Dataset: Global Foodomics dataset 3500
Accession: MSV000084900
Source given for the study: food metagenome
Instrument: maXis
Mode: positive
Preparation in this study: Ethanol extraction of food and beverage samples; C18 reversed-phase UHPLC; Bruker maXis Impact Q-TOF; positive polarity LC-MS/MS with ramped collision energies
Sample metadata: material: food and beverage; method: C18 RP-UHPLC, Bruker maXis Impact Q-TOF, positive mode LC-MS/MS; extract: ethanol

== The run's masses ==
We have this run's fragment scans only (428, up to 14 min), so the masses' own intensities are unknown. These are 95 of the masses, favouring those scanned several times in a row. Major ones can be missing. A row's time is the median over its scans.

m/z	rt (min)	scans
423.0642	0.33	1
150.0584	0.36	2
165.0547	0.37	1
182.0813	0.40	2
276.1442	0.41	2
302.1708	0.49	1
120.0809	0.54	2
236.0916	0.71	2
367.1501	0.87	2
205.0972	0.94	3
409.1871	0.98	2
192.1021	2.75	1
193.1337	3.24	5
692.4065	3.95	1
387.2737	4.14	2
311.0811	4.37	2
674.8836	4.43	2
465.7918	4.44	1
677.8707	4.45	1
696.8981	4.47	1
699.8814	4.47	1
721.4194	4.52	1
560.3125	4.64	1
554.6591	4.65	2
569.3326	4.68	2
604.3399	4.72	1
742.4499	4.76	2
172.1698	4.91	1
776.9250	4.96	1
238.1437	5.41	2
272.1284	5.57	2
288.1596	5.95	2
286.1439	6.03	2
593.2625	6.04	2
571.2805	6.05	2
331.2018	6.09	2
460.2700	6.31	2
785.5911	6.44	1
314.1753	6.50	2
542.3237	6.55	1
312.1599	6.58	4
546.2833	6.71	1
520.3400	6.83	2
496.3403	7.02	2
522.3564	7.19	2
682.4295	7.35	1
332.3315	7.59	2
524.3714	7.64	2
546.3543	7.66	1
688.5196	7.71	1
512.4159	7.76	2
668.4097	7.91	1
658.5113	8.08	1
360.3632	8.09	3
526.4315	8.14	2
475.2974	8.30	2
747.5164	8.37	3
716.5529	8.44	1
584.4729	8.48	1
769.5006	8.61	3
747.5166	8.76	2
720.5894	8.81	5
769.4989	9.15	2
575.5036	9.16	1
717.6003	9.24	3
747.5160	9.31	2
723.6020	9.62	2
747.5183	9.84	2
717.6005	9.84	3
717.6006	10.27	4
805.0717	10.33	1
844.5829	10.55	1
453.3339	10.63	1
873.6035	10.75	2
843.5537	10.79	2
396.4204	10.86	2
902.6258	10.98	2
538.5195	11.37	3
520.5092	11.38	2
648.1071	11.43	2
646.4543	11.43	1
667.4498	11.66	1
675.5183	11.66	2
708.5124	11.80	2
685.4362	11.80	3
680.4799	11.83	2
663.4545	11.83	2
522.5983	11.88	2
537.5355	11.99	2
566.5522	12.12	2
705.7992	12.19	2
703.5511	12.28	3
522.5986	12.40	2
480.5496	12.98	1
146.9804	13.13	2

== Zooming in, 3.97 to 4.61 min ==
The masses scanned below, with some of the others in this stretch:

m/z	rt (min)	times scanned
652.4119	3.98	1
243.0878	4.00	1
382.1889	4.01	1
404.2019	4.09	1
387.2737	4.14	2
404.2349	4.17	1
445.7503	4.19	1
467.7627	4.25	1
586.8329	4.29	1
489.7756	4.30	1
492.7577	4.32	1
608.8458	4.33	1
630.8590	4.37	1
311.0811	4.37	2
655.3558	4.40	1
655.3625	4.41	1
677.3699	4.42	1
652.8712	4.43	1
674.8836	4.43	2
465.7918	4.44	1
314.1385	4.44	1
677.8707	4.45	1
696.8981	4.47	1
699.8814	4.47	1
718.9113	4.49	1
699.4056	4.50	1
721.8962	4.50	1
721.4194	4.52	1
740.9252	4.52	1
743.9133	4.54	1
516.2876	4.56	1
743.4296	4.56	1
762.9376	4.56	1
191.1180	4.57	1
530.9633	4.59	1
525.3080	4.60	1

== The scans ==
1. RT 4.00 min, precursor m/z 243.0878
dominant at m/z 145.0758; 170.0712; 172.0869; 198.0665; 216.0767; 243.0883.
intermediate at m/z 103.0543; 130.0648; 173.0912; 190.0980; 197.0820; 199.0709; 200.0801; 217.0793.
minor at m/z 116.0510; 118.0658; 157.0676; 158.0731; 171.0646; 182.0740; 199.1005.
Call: Putatively lumichrome (C12H10N4O2, [M+H]+): c1c(C)c(C)cc2nc3[nH]c(=O)[nH]c(=O)c3nc12. (Organoheterocyclic compounds > Pteridines and derivatives).
Annotated peaks:
- 243.0883 precursor
- 216.0767 C11H10N3O2+
- 198.0665 C11H8N3O+
- 197.0820 C11H9N4+
- 172.0869 C10H10N3+
- 170.0712 C10H8N3+
- 145.0758 C9H9N2+
- 130.0648 C9H8N+
- 118.0658 C8H8N+
- 103.0543 C8H7+

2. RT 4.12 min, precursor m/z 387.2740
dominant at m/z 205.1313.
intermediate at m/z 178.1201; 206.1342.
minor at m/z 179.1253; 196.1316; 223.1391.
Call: The ion is C20H36N4NaO2+. Estimated probability 0.98.
Annotated peaks:
- 205.1313 C10H18N2NaO+
- 178.1201 C9H17NNaO+

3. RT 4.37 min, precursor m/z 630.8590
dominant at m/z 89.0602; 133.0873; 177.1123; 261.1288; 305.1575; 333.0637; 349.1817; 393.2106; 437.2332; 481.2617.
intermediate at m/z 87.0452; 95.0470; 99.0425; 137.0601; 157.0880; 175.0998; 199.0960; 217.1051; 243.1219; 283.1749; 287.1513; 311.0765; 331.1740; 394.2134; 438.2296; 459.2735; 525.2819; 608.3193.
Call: Small ions: 137.0601 C8H9O2+, 89.0602 C4H9O2+. Possible markers: 89.0602 (polyethylene glycol unit). Formula: undetermined. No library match.

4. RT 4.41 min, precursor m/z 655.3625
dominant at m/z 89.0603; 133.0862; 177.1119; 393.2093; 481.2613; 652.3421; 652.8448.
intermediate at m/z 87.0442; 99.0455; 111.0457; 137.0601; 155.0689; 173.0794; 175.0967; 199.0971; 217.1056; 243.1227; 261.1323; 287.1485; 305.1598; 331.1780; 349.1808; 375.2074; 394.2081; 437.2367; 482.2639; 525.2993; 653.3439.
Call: Small ions: 137.0601 C8H9O2+, 133.0862 C6H13O3+, 89.0603 C4H9O2+, 87.0442 C4H7O2+. Possible markers: 133.0862 (polyethylene glycol unit), 89.0603 (polyethylene glycol unit). Formula: undetermined. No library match.

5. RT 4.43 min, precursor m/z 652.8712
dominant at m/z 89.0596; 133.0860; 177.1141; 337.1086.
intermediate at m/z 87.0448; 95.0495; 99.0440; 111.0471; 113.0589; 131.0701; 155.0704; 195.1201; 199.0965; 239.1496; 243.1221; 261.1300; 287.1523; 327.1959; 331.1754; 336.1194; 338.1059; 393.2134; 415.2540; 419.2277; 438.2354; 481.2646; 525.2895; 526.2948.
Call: Small ions: 155.0704 C8H11O3+, 133.0860 C6H13O3+, 131.0701 C6H11O3+, 99.0440 C5H7O2+, 95.0495 C6H7O+, 89.0596 C4H9O2+. Possible markers: 133.0860 (polyethylene glycol unit), 89.0596 (polyethylene glycol unit). Formula: undetermined. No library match.

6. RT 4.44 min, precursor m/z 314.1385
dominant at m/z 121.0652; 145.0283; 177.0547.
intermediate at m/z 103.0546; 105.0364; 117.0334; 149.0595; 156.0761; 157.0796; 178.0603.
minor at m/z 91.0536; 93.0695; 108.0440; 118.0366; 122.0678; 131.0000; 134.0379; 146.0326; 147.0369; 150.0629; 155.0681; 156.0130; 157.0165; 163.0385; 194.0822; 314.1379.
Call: Putatively feruloyltyramine (C18H19NO4, [M+H]+): COc1cc(C=CC(O)=NCCc2ccc(O)cc2)ccc1O. Class: Benzenoids > Phenols.
Annotated peaks:
- 314.1379 precursor
- 194.0822 C10H12NO3+ (piece *N=C(O)C=Cc1ccc(O)c(OC)c1)
- 177.0547 C10H9O3+
- 163.0385 C9H7O3+
- 149.0595 C9H9O2+ (piece *C=Cc1ccc(O)c(OC)c1)
- 145.0283 C9H5O2+
- 121.0652 C8H9O+ (piece *CCc1ccc(O)cc1)
- 117.0334 C8H5O+
- 103.0546 C8H7+
- 93.0695 C7H9+
- 91.0536 C7H7+ benzyl/tropylium

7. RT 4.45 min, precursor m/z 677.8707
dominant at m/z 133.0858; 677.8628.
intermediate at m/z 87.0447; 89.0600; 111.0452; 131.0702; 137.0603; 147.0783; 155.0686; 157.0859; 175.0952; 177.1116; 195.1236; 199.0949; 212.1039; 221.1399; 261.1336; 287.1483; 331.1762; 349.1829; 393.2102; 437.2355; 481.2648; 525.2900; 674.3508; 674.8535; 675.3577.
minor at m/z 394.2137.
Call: Small ions: 157.0859 C8H13O3+, 137.0603 C8H9O2+, 133.0858 C6H13O3+, 131.0702 C6H11O3+, 89.0600 C4H9O2+, 87.0447 C4H7O2+. Possible markers: 133.0858 (polyethylene glycol unit), 89.0600 (polyethylene glycol unit). Formula: undetermined. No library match.

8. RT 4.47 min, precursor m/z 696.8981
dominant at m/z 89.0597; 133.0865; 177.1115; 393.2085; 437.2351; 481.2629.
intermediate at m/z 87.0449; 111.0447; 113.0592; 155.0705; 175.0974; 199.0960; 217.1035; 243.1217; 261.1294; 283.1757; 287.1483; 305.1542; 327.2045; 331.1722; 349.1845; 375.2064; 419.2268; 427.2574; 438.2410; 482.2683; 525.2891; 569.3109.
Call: Small ions: 155.0705 C8H11O3+, 133.0865 C6H13O3+, 111.0447 C6H7O2+, 89.0597 C4H9O2+. Possible markers: 133.0865 (polyethylene glycol unit), 89.0597 (polyethylene glycol unit). Formula: undetermined. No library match.

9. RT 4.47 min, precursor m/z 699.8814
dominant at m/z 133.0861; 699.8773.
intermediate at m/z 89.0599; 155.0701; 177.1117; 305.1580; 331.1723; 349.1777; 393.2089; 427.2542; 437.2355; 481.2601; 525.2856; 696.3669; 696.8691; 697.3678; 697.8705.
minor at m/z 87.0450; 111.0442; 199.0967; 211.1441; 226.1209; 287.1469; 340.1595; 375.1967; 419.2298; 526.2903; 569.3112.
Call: Small ions: 155.0701 C8H11O3+, 133.0861 C6H13O3+, 111.0442 C6H7O2+, 89.0599 C4H9O2+. Possible markers: 133.0861 (polyethylene glycol unit), 89.0599 (polyethylene glycol unit). Formula: undetermined. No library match.

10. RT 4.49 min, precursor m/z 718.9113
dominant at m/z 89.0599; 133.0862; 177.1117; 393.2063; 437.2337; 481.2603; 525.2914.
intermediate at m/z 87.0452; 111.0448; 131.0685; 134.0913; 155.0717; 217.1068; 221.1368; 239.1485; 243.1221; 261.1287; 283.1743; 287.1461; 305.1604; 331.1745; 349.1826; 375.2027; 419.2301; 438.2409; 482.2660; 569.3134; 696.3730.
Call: Small ions: 133.0862 C6H13O3+, 89.0599 C4H9O2+. Possible markers: 133.0862 (polyethylene glycol unit), 89.0599 (polyethylene glycol unit). Formula: undetermined. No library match.

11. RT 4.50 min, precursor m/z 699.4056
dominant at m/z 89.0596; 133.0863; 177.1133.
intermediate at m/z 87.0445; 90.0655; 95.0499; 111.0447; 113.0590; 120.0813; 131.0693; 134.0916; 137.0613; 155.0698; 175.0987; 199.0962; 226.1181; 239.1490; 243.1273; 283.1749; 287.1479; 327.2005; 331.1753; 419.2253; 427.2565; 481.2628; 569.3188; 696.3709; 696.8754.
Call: Small ions: 133.0863 C6H13O3+, 120.0813 C8H10N+, 111.0447 C6H7O2+, 89.0596 C4H9O2+, 87.0445 C4H7O2+. Possible markers: 133.0863 (polyethylene glycol unit), 89.0596 (polyethylene glycol unit). Formula: undetermined. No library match.

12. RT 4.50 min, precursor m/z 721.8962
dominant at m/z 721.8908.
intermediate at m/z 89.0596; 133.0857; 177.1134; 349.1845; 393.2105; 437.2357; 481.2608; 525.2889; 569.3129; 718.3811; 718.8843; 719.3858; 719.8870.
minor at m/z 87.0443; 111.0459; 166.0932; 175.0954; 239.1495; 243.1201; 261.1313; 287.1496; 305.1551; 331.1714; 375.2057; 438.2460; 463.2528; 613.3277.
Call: Small ions: 133.0857 C6H13O3+, 89.0596 C4H9O2+, 87.0443 C4H7O2+. Possible markers: 133.0857 (polyethylene glycol unit), 89.0596 (polyethylene glycol unit). Formula: undetermined. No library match.

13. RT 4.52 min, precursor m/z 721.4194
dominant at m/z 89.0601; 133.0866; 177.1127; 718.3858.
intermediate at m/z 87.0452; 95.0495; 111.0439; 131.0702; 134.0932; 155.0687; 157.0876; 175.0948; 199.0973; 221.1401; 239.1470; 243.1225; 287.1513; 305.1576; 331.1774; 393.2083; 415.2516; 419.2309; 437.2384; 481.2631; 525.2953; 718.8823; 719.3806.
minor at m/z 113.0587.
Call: Small ions: 133.0866 C6H13O3+, 131.0702 C6H11O3+, 111.0439 C6H7O2+, 95.0495 C6H7O+, 89.0601 C4H9O2+. Possible markers: 133.0866 (polyethylene glycol unit), 89.0601 (polyethylene glycol unit). Formula: undetermined. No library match.

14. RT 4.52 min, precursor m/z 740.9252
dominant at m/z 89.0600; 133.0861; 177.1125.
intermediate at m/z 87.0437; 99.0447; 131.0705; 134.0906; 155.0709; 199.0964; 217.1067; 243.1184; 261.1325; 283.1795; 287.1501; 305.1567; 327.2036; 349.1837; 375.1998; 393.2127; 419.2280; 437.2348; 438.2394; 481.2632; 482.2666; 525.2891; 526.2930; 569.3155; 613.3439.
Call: Small ions: 155.0709 C8H11O3+, 133.0861 C6H13O3+, 131.0705 C6H11O3+, 99.0447 C5H7O2+, 89.0600 C4H9O2+, 87.0437 C4H7O2+. Possible markers: 133.0861 (polyethylene glycol unit), 89.0600 (polyethylene glycol unit). Formula: undetermined. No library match.

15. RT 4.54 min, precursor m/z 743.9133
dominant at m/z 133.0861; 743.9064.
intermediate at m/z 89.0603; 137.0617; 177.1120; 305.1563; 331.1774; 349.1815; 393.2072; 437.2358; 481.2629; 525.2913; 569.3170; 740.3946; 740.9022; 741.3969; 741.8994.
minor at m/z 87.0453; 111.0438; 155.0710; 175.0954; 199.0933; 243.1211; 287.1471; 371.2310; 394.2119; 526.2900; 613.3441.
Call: Small ions: 155.0710 C8H11O3+, 133.0861 C6H13O3+, 111.0438 C6H7O2+, 89.0603 C4H9O2+. Possible markers: 133.0861 (polyethylene glycol unit), 89.0603 (polyethylene glycol unit). Formula: undetermined. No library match.

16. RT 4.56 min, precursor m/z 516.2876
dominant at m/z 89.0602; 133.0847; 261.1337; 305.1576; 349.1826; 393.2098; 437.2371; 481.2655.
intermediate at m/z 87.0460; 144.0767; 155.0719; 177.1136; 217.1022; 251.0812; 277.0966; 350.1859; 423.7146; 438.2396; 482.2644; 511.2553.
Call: Small ions: 144.0767 C5H10N3O2+, 89.0602 C4H9O2+. Possible markers: 89.0602 (polyethylene glycol unit). Formula: undetermined. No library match.

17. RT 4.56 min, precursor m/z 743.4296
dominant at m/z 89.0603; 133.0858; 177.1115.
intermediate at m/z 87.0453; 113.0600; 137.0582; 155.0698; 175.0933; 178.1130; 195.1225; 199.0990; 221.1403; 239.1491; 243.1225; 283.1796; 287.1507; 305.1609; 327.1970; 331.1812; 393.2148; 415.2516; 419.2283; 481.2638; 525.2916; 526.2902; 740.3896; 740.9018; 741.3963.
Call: Small ions: 133.0858 C6H13O3+, 113.0600 C6H9O2+, 89.0603 C4H9O2+. Possible markers: 133.0858 (polyethylene glycol unit), 89.0603 (polyethylene glycol unit). Formula: undetermined. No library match.

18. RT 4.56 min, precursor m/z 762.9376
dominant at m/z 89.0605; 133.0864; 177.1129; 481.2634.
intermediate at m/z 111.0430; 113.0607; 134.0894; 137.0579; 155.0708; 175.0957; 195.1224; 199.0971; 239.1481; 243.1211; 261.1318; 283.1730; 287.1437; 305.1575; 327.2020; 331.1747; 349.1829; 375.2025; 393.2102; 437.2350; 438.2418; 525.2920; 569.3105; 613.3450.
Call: Small ions: 155.0708 C8H11O3+, 133.0864 C6H13O3+. Possible markers: 133.0864 (polyethylene glycol unit). Formula: undetermined. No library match.

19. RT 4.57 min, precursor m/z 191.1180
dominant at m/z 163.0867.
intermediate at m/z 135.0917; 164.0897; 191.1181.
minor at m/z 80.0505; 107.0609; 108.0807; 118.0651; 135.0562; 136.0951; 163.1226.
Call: Likely formula C11H14N2O ([M+H]+, ion C11H15N2O+). Estimated probability 0.87.
Annotated peaks:
- 191.1181 precursor
- 163.0867 C9H11N2O+
- 135.0917 C8H11N2+

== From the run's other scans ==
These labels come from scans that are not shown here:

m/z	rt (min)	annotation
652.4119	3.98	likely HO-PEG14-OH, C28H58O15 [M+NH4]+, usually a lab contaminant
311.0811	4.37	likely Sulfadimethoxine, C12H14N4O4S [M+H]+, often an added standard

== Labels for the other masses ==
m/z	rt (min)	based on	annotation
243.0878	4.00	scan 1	putatively lumichrome, C12H10N4O2 [M+H]+
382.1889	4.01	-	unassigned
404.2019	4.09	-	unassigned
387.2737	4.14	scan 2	C20H36N4NaO2+
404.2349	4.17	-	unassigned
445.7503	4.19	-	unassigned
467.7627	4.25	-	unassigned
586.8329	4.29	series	probably an ethoxylated polymer, one of a series with steps of C2H4O
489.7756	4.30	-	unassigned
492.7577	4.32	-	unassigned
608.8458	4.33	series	probably an ethoxylated polymer, one of a series with steps of C2H4O
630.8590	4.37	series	probably an ethoxylated polymer, one of a series with steps of C2H4O
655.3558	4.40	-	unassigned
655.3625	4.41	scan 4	unassigned
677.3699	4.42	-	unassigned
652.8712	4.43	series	probably an ethoxylated polymer, one of a series with steps of C2H4O
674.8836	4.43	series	probably an ethoxylated polymer, one of a series with steps of C2H4O
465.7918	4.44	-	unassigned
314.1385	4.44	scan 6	putatively feruloyltyramine, C18H19NO4 [M+H]+
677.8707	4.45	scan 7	unassigned
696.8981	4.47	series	probably an ethoxylated polymer, one of a series with steps of C2H4O
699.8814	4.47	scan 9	unassigned
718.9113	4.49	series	probably an ethoxylated polymer, one of a series with steps of C2H4O
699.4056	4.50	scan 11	unassigned
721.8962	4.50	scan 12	unassigned
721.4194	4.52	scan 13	unassigned
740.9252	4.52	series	probably an ethoxylated polymer, one of a series with steps of C2H4O
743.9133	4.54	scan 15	unassigned
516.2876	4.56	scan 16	unassigned
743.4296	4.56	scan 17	unassigned
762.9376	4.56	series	probably an ethoxylated polymer, one of a series with steps of C2H4O
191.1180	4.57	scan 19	probably C11H14N2O [M+H]+
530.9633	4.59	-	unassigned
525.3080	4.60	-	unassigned